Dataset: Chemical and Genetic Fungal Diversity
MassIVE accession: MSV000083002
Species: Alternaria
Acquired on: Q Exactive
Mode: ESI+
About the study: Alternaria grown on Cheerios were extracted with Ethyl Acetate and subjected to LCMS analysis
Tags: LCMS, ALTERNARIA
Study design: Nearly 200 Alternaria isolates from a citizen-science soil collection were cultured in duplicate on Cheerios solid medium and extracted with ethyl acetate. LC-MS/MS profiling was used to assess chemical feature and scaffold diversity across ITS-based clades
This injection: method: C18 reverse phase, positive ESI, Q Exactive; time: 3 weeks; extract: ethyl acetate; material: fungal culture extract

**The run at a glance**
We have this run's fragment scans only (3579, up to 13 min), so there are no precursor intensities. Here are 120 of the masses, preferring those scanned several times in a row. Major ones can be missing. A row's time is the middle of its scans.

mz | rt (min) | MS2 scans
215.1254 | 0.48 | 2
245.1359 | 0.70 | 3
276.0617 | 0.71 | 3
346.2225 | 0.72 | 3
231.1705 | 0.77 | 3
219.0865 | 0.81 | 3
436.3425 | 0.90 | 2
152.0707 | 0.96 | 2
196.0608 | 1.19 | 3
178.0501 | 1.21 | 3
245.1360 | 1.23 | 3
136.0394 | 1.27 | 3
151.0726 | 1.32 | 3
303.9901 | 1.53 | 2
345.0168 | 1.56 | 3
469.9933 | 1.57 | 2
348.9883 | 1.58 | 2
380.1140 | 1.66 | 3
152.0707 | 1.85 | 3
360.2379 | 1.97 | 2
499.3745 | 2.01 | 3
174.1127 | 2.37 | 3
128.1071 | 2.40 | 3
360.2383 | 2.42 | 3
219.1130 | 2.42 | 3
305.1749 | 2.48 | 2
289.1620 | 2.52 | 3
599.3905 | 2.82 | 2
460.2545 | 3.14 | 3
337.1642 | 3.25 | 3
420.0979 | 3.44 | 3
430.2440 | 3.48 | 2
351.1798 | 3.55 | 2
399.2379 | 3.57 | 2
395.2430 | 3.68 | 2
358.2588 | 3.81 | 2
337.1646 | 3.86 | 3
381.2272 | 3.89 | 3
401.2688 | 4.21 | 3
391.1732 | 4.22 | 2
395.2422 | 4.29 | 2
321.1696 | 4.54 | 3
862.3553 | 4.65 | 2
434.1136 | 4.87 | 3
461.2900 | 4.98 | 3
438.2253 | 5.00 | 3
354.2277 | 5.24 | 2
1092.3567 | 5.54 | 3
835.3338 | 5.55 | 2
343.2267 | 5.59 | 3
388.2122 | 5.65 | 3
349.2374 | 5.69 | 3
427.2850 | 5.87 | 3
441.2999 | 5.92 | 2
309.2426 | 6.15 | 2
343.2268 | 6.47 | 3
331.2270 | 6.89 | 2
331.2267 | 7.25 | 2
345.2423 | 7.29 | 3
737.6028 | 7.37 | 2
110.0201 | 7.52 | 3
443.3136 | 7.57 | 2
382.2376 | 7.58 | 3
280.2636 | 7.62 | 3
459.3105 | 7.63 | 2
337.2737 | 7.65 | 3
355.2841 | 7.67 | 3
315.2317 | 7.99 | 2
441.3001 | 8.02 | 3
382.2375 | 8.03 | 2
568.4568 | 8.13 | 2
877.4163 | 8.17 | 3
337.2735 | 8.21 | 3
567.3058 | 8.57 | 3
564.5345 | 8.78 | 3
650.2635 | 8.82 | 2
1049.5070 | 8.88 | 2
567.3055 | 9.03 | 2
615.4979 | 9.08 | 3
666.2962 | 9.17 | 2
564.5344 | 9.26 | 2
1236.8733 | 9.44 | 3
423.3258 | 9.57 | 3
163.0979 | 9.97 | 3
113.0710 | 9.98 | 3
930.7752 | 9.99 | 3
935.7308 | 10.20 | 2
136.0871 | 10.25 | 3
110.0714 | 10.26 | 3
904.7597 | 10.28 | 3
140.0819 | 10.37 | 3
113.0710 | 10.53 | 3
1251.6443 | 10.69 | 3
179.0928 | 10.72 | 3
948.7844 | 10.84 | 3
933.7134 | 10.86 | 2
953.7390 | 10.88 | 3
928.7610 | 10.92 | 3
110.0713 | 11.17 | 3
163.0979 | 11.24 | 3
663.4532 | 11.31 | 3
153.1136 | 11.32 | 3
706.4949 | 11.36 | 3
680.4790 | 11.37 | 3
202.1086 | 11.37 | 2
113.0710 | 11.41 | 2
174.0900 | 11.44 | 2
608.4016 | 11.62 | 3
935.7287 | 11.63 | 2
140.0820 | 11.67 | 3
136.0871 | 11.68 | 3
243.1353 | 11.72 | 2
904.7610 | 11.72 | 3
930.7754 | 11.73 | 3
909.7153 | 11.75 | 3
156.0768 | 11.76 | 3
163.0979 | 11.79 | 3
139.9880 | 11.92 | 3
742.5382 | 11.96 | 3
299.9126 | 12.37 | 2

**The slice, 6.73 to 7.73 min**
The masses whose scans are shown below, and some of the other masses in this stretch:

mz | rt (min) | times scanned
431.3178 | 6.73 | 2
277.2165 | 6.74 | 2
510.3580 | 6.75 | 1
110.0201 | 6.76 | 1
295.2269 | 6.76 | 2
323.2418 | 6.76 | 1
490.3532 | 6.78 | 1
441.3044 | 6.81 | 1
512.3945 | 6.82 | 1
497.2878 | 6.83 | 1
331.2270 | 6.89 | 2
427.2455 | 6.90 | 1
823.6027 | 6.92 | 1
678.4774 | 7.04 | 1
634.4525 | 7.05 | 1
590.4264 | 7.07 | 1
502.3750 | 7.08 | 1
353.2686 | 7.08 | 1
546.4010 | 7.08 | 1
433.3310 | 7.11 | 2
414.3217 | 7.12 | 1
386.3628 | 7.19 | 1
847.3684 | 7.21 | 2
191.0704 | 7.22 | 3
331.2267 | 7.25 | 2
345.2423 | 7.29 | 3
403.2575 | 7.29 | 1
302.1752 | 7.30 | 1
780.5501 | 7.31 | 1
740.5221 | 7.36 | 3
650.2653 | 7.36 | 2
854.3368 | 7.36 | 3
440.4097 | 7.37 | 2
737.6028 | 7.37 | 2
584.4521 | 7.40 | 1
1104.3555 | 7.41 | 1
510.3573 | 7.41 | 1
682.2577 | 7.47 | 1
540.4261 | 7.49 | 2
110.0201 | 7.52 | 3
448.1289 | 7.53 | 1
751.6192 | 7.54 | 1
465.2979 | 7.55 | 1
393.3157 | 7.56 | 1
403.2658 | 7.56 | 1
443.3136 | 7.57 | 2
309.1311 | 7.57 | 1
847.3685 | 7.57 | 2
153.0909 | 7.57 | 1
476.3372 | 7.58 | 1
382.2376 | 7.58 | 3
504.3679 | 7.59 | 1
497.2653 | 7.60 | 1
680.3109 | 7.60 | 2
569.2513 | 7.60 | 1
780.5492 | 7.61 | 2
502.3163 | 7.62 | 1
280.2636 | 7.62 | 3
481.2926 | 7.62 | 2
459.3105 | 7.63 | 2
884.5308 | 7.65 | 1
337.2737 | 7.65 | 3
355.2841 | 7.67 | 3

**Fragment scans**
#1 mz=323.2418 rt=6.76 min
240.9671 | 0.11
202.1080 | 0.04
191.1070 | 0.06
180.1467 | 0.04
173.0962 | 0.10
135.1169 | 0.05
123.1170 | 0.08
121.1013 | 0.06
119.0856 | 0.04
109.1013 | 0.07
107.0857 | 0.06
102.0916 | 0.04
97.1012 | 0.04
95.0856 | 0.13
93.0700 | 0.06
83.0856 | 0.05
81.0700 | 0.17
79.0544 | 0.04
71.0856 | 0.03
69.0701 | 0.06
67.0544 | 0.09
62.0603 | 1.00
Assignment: By mass alone: 123.1170 C9H15+, 121.1013 C9H13+, 109.1013 C8H13+, 107.0857 C8H11+, 95.0856 C7H11+, 93.0700 C7H9+, 83.0856 C6H11+, 81.0700 C6H9+, 69.0701 C5H9+, 67.0544 C5H7+, 62.0603 C2H8NO+. No confident formula. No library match.

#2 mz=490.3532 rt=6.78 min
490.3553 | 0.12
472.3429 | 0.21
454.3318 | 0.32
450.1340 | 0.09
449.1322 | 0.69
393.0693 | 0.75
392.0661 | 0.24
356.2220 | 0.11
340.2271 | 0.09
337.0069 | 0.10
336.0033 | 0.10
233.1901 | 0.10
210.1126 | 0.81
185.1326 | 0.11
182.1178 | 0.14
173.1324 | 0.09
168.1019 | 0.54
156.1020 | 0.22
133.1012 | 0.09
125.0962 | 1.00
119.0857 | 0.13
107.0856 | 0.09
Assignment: Losses from the precursor: H2O to 472.3429, 2 H2O to 454.3318. By mass alone: 173.1324 C13H17+, 156.1020 C8H14NO2+, 133.1012 C10H13+, 125.0962 C8H13O+, 119.0857 C9H11+, 107.0856 C8H11+. No confident formula. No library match.

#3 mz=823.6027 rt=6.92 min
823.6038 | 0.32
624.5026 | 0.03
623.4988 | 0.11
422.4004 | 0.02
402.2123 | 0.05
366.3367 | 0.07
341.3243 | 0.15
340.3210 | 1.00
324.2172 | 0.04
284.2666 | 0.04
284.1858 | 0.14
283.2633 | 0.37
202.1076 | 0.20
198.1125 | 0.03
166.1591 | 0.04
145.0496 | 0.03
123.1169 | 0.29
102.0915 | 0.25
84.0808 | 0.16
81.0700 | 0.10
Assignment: By mass alone: 123.1169 C9H15+, 102.0915 C5H12NO+, 84.0808 C5H10N+, 81.0700 C6H9+. Possible markers: 84.0808 (lysine or pipecolate immonium). No confident formula. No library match.

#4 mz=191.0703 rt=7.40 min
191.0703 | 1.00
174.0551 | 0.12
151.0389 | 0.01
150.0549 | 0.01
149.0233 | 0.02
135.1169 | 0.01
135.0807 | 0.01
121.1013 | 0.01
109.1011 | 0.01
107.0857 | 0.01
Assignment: Tentative composition C11H11O3+. Possibly formed in the source.

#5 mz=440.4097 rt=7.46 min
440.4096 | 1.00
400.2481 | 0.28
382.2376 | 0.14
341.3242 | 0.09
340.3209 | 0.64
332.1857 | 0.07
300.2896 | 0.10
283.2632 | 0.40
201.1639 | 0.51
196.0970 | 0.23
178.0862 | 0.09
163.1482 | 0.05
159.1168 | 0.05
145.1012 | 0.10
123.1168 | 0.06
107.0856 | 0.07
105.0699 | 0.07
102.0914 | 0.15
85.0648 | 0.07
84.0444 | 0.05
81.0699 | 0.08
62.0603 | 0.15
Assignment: Tentative composition C27H54NO3+. Estimated probability 0.56.
Candidates for C27H53NO3 [M+H]+, with the chance of each:
  CCCCCCCCCCCCCCCC(=O)OCCN1C(C)(C)CC(O)CC1(C)C (in silico) (0.14)
  none of these (0.86)
Annotated peaks:
  m/z 62.0603 C2H8NO+
  m/z 81.0699 C6H9+
  m/z 84.0444 C4H6NO+
  m/z 85.0648 C5H9O+
  m/z 102.0914 C5H12NO+
  m/z 105.0699 C8H9+
  m/z 107.0856 C8H11+
  m/z 123.1168 C9H15+
  m/z 145.1012 C11H13+
  m/z 159.1168 C12H15+
  m/z 163.1482 C12H19+
  m/z 201.1639 C15H21+
  m/z 283.2632 C18H35O2+ (loss of C9H19NO)
  m/z 300.2896 C18H38NO2+ (loss of C9H16O)
  m/z 340.3209 C21H42NO2+ (loss of C6H12O)
  m/z 440.4096 C27H54NO3+ (precursor)

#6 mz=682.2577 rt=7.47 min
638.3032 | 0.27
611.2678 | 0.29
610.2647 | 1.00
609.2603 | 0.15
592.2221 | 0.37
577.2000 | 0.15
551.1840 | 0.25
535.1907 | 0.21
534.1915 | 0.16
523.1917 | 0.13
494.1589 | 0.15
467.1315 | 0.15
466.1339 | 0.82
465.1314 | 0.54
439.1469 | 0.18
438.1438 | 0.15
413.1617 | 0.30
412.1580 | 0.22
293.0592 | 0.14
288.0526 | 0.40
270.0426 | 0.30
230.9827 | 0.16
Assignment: No confident formula. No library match.

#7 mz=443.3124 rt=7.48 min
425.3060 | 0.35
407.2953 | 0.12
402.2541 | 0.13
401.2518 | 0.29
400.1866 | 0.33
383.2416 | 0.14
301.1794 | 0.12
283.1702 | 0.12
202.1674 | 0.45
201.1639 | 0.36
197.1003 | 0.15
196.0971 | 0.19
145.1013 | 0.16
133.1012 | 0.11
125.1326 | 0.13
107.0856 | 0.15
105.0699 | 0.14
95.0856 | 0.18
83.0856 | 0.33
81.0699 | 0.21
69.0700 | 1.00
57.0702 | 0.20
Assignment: Tentative composition C26H44NaO4+. Another ion of the same compound would help confirm this. Estimated probability 0.71.
Annotated peaks:
  m/z 57.0702 C4H9+
  m/z 69.0700 C5H9+
  m/z 81.0699 C6H9+
  m/z 83.0856 C6H11+
  m/z 95.0856 C7H11+
  m/z 105.0699 C8H9+
  m/z 107.0856 C8H11+
  m/z 125.1326 C9H17+
  m/z 133.1012 C10H13+
  m/z 145.1013 C11H13+
  m/z 201.1639 C15H21+

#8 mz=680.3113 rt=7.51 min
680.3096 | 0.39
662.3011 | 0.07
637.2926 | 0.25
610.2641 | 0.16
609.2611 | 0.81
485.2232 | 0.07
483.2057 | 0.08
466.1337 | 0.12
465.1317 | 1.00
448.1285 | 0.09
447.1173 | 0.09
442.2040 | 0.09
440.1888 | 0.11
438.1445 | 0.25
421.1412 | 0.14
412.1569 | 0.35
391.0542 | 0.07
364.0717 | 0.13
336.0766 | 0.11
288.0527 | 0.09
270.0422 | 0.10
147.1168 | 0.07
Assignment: By mass alone: 147.1168 C11H15+. No confident formula. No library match.

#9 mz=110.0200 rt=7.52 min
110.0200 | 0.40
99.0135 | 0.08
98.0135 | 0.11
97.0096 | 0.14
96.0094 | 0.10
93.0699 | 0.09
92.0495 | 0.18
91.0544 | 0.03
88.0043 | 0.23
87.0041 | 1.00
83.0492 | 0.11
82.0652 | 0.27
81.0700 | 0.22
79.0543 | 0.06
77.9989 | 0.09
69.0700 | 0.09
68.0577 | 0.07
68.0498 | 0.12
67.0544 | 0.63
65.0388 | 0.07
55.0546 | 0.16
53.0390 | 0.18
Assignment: Reads as inorganic or metal-containing ion. A better scan would help confirm this. Estimated probability 0.89.

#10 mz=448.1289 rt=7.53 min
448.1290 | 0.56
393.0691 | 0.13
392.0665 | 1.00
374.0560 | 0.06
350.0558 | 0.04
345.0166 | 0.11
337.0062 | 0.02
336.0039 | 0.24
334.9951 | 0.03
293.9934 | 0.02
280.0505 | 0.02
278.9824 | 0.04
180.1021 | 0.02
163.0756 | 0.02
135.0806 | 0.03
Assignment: Reads as metal adduct ion. Estimated probability 0.50.

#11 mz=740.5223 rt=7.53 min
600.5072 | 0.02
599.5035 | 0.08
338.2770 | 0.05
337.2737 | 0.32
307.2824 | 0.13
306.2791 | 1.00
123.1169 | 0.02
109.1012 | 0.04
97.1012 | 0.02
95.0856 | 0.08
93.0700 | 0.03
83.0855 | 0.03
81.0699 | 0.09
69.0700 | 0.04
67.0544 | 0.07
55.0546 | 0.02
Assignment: Likely formula C41H74NO8P ([M+H]+, ion C41H75NO8P+). Estimated probability 0.99. Class: Glycerophospholipids.
Annotated peaks:
  m/z 67.0544 C5H7+
  m/z 69.0700 C5H9+
  m/z 81.0699 C6H9+
  m/z 95.0856 C7H11+
  m/z 306.2791 C20H36NO+
  m/z 337.2737 C21H37O3+
  m/z 599.5035 C39H67O4+ (loss of C2H8NO4P)

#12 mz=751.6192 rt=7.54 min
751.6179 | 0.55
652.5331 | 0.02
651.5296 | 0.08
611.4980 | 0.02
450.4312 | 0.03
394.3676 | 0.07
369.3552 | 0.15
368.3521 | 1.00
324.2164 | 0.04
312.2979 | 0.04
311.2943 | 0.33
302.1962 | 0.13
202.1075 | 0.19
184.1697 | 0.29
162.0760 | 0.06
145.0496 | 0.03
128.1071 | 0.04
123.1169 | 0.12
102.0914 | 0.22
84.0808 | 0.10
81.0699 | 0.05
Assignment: By mass alone: 162.0760 C6H12NO4+, 123.1169 C9H15+, 102.0914 C5H12NO+, 84.0808 C5H10N+. Tentative formulas, best first: C44H83N2O7+ 0.41. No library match.

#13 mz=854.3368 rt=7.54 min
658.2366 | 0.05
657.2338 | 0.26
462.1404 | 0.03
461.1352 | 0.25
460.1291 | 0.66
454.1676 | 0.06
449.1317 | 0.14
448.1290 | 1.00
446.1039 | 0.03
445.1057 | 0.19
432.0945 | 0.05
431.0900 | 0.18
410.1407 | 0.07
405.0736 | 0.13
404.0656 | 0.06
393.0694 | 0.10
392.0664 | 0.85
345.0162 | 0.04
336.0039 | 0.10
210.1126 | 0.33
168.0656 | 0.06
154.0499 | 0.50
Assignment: By mass alone: 168.0656 C8H10NO3+, 154.0499 C7H8NO3+. No confident formula. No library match.

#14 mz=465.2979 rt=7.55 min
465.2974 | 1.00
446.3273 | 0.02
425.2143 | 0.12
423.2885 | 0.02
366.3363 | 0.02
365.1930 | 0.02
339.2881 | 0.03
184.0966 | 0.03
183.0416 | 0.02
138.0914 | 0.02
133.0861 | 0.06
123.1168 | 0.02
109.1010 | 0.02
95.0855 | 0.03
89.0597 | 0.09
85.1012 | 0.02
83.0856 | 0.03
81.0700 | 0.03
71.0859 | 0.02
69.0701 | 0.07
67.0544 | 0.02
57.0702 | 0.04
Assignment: Likely formula C23H45O7P ([M+H]+, ion C23H46O7P+). A better scan would help confirm this. Estimated probability 0.77.
Candidates for C23H45O7P [M+H]+, with the chance of each:
  CCCCCCCCC=CCCCCCCCC(=O)OCC(O)COP(=O)(O)OCC (0.17)
  CCCCCCCCC=CCCCCCCCC(=O)OCC(O)COP(=O)(OC)OC (0.04)
  none of these (0.79)
Annotated peaks:
  m/z 57.0702 C4H9+
  m/z 67.0544 C5H7+
  m/z 69.0701 C5H9+
  m/z 71.0859 C5H11+
  m/z 81.0700 C6H9+
  m/z 83.0856 C6H11+
  m/z 85.1012 C6H13+
  m/z 89.0597 C4H9O2+
  m/z 95.0855 C7H11+
  m/z 109.1010 C8H13+
  m/z 123.1168 C9H15+
  m/z 133.0861 C6H13O3+
  m/z 183.0416 C5H12O5P+
  m/z 423.2885 C21H44O6P+ (loss of C2H2O)
  m/z 465.2974 C23H46O7P+ (precursor)

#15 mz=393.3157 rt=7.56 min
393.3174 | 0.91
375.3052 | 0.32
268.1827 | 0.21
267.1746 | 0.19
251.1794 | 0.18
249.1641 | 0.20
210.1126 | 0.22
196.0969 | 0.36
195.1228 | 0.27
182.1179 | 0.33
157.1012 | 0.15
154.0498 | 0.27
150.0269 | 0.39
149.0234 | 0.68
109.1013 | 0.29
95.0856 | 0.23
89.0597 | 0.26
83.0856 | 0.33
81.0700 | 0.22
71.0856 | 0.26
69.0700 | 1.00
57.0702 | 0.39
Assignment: Composition C28H41O+; not identified further. A better scan would help confirm this. Estimated probability 0.95.
Annotated peaks:
  m/z 57.0702 C4H9+
  m/z 69.0700 C5H9+
  m/z 71.0856 C5H11+
  m/z 81.0700 C6H9+
  m/z 83.0856 C6H11+
  m/z 95.0856 C7H11+
  m/z 109.1013 C8H13+
  m/z 157.1012 C12H13+
  m/z 249.1641 C19H21+ (loss of C9H20O)
  m/z 251.1794 C19H23+ (loss of C9H18O)
  m/z 267.1746 C19H23O+ (loss of C9H18)
  m/z 268.1827 C19H24O+•
  m/z 375.3052 C28H39+ (loss of H2O)
  m/z 393.3174 C28H41O+ (precursor)

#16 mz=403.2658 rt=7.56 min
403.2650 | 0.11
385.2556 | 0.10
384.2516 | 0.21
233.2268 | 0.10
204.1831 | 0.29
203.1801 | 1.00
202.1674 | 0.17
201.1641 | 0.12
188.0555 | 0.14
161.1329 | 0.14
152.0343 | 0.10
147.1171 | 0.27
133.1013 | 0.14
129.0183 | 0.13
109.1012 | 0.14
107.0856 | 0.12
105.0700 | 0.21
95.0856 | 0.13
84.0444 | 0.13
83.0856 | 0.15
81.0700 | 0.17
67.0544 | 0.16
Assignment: By mass alone: 161.1329 C12H17+, 147.1171 C11H15+, 133.1013 C10H13+, 129.0183 C5H5O4+, 109.1012 C8H13+, 107.0856 C8H11+, 105.0700 C8H9+, 95.0856 C7H11+, 84.0444 C4H6NO+, 83.0856 C6H11+, 81.0700 C6H9+, 67.0544 C5H7+. No confident formula. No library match.

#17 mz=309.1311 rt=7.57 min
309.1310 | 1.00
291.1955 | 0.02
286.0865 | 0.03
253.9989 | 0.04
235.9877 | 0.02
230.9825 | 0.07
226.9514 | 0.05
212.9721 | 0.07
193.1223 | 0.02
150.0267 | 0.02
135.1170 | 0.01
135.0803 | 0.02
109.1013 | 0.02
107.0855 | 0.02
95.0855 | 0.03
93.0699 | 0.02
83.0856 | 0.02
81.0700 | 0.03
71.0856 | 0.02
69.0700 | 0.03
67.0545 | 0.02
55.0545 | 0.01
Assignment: Tentative composition C14H22NaO6+. A better scan would help confirm this. Estimated probability 0.73.
Annotated peaks:
  m/z 55.0545 C4H7+
  m/z 67.0545 C5H7+
  m/z 69.0700 C5H9+
  m/z 71.0856 C5H11+
  m/z 81.0700 C6H9+
  m/z 83.0856 C6H11+
  m/z 93.0699 C7H9+
  m/z 95.0855 C7H11+
  m/z 107.0855 C8H11+
  m/z 109.1013 C8H13+
  m/z 135.0803 C9H11O+ (loss of C5H11NaO5)
  m/z 135.1170 C10H15+ (loss of C4H7NaO6)
  m/z 193.1223 C12H17O2+ (loss of C2H5NaO4)
  m/z 309.1310 C14H22NaO6+ (precursor)

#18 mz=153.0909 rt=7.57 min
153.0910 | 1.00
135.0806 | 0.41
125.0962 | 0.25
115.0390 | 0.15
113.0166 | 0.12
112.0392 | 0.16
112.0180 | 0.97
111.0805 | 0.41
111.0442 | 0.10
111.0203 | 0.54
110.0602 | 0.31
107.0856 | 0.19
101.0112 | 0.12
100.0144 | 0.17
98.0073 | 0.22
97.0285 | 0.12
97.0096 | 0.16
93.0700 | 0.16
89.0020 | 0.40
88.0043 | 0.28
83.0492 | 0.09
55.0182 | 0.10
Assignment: Composition C9H13O2+; not identified further. Some main peaks are unassigned, so the spectrum may be mixed.

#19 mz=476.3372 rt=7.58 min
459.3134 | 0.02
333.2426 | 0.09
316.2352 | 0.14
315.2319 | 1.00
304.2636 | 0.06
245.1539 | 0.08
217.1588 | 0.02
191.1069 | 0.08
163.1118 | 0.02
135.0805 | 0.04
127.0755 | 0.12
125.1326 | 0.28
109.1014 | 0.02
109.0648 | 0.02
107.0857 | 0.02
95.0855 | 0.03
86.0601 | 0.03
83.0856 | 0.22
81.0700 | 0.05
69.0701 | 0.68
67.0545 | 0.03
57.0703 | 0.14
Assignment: Tentative composition C28H46NO5+. Estimated probability 0.79.
Annotated peaks:
  m/z 57.0703 C4H9+
  m/z 69.0701 C5H9+
  m/z 81.0700 C6H9+
  m/z 83.0856 C6H11+
  m/z 125.1326 C9H17+
  m/z 127.0755 C7H11O2+
  m/z 135.0805 C9H11O+
  m/z 191.1069 C12H15O2+
  m/z 245.1539 C16H21O2+
  m/z 304.2636 C20H34NO+ (loss of C8H12O4)
  m/z 315.2319 C21H31O2+ (loss of C7H15NO3)
  m/z 333.2426 C21H33O3+ (loss of C7H13NO2)

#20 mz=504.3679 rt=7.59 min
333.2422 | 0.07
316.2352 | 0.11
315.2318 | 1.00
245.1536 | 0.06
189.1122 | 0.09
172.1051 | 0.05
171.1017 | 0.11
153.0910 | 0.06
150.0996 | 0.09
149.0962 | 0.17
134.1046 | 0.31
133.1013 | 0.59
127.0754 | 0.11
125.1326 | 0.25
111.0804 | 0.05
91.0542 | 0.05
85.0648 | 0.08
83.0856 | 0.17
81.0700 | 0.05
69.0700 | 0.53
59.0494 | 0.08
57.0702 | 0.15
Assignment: Tentative composition C30H50NO5+. Estimated probability 0.59.
Annotated peaks:
  m/z 57.0702 C4H9+
  m/z 59.0494 C3H7O+
  m/z 69.0700 C5H9+
  m/z 81.0700 C6H9+
  m/z 83.0856 C6H11+
  m/z 85.0648 C5H9O+
  m/z 91.0542 C7H7+
  m/z 111.0804 C7H11O+
  m/z 125.1326 C9H17+
  m/z 127.0754 C7H11O2+
  m/z 133.1013 C10H13+
  m/z 149.0962 C10H13O+
  m/z 153.0910 C9H13O2+
  m/z 171.1017 C9H15O3+
  m/z 189.1122 C9H17O4+
  m/z 245.1536 C16H21O2+
  m/z 315.2318 C21H31O2+ (loss of C9H19NO3)
  m/z 333.2422 C21H33O3+ (loss of C9H17NO2)

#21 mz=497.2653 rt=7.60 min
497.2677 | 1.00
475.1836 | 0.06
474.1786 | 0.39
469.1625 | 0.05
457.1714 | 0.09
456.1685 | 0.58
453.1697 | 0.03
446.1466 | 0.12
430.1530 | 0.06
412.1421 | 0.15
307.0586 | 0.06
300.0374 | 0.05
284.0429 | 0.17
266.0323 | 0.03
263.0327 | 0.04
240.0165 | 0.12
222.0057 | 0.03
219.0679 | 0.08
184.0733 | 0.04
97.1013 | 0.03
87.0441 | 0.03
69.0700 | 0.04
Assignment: By mass alone: 97.1013 C7H13+, 87.0441 C4H7O2+, 69.0700 C5H9+. No confident formula. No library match.

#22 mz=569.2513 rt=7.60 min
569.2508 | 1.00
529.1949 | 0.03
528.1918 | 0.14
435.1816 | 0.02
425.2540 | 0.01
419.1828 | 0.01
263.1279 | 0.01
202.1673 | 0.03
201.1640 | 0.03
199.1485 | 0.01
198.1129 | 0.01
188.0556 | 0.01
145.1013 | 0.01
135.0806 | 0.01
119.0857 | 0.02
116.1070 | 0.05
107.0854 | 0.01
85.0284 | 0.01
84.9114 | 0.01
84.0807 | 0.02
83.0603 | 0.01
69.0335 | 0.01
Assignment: By mass alone: 135.0806 C9H11O+, 119.0857 C9H11+, 116.1070 C6H14NO+, 84.0807 C5H10N+, 69.0335 C4H5O+. No confident formula. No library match.

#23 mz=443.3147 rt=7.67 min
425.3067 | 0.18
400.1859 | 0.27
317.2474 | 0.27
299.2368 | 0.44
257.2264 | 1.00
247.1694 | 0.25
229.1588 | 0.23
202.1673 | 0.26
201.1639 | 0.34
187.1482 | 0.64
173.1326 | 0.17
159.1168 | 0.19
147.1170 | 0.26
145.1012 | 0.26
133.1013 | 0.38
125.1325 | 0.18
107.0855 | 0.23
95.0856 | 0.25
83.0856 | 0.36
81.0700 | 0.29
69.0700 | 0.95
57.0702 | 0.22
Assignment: Tentative composition C28H43O4+. A better scan would help confirm this. Estimated probability 0.71.
Annotated peaks:
  m/z 57.0702 C4H9+
  m/z 69.0700 C5H9+
  m/z 81.0700 C6H9+
  m/z 83.0856 C6H11+
  m/z 95.0856 C7H11+
  m/z 107.0855 C8H11+
  m/z 125.1325 C9H17+
  m/z 133.1013 C10H13+
  m/z 145.1012 C11H13+
  m/z 147.1170 C11H15+
  m/z 159.1168 C12H15+
  m/z 173.1326 C13H17+
  m/z 187.1482 C14H19+
  m/z 201.1639 C15H21+
  m/z 229.1588 C16H21O+
  m/z 247.1694 C16H23O2+ (loss of C12H20O2)
  m/z 257.2264 C19H29+ (loss of C9H14O4)
  m/z 299.2368 C21H31O+ (loss of C7H12O3)
  m/z 317.2474 C21H33O2+ (loss of C7H10O2)
  m/z 425.3067 C28H41O3+ (loss of H2O)

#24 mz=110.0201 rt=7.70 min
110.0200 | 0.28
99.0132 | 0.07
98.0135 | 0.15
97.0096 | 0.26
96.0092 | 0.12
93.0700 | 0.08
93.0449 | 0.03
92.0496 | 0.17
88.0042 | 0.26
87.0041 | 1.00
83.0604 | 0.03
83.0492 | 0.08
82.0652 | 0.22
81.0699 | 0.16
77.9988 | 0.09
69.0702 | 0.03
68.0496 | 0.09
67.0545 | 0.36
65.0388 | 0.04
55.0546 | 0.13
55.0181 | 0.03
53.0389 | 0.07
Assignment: Reads as inorganic or metal-containing ion. A better scan would help confirm this. Estimated probability 0.89.

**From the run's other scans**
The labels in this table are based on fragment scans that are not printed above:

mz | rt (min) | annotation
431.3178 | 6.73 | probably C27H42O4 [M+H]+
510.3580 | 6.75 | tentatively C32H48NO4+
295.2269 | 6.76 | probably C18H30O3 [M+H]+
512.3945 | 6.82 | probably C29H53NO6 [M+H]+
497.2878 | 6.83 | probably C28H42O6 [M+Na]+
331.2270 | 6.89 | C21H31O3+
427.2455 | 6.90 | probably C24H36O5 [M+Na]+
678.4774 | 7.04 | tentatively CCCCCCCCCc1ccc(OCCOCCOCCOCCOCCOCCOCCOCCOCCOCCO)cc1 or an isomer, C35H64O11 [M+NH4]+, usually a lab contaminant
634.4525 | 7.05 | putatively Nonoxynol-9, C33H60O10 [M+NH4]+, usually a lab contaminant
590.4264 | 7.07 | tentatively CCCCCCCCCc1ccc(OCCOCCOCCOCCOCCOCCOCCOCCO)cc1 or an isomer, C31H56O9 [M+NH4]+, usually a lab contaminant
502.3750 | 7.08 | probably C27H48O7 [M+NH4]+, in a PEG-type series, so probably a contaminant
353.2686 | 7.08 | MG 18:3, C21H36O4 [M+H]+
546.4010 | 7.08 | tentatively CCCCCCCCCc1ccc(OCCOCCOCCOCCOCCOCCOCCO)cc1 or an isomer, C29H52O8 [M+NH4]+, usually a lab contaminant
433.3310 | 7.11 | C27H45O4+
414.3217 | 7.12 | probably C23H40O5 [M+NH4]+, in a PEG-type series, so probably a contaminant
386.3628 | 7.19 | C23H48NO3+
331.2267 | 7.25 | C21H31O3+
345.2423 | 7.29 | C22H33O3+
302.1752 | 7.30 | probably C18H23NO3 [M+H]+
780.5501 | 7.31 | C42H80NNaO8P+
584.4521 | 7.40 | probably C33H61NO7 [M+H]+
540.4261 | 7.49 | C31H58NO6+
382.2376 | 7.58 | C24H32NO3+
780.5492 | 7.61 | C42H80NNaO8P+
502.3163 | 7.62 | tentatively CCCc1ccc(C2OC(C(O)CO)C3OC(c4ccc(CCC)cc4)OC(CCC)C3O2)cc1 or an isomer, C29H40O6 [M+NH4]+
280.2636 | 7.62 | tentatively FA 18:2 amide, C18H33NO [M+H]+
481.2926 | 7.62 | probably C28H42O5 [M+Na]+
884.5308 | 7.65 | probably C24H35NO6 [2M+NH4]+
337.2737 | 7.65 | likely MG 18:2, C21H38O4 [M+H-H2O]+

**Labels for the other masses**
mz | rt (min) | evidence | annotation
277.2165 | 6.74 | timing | probably [M+H-H2O]+ of the molecule that gives 295.2269 (C18H30O3)
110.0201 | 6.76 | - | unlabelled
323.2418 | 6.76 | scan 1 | unlabelled
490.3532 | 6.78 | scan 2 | unlabelled
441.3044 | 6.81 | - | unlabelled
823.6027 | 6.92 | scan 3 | unlabelled
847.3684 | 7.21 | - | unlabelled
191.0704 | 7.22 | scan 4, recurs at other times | tentatively C11H11O3+ (perhaps background, or a peak's tail)
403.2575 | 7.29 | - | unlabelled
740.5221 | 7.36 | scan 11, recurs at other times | probably C41H74NO8P [M+H]+ (perhaps background, or a peak's tail)
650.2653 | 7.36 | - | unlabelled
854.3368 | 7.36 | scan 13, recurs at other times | unlabelled (perhaps background, or a peak's tail)
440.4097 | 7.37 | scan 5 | tentatively C27H54NO3+
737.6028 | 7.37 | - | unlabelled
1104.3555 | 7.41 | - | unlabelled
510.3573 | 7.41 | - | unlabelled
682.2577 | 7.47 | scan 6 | unlabelled
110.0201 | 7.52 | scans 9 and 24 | probably an inorganic or metal-containing ion
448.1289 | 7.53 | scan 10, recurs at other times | probably a metal adduct ion (perhaps background, or a peak's tail)
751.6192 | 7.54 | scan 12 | unlabelled
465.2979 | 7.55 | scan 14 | probably C23H45O7P [M+H]+
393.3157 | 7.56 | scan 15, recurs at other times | probably C28H41O+ (perhaps background, or a peak's tail)
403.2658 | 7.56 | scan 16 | unlabelled
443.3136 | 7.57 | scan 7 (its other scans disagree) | tentatively C26H44NaO4+
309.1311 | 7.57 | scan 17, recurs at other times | tentatively C14H22NaO6+ (perhaps background, or a peak's tail)
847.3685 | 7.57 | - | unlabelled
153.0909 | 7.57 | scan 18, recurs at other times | probably C9H13O2+ (the spectrum may be mixed) (perhaps background, or a peak's tail)
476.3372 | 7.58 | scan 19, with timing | probably [M+NH4]+ of the molecule that gives 481.2926 (C28H42O5)
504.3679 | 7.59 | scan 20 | tentatively C30H50NO5+
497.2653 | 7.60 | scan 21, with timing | probably [M+K]+ of the molecule that gives 481.2926 (C28H42O5)
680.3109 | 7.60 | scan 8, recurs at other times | unlabelled (perhaps background, or a peak's tail)
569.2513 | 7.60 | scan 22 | unlabelled
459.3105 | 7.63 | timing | probably [M+H]+ of the molecule that gives 481.2926 (C28H42O5)
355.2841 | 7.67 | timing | probably [M+H]+ of the molecule that gives 337.2737 (likely MG 18:2)

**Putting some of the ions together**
- At 6.76 min, 2 masses probably come from one molecule, C18H30O3: 295.2269 [M+H]+ and 277.2165 [M+H-H2O]+.
- At 7.62 min, 4 masses probably come from one molecule, C28H42O5: 481.2926 [M+Na]+, 459.3105 [M+H]+, 476.3372 [M+NH4]+ and 497.2653 [M+K]+.
- At 7.65 min, 2 masses probably come from one molecule, likely MG 18:2 (C21H38O4): 337.2737 [M+H-H2O]+ and 355.2841 [M+H]+.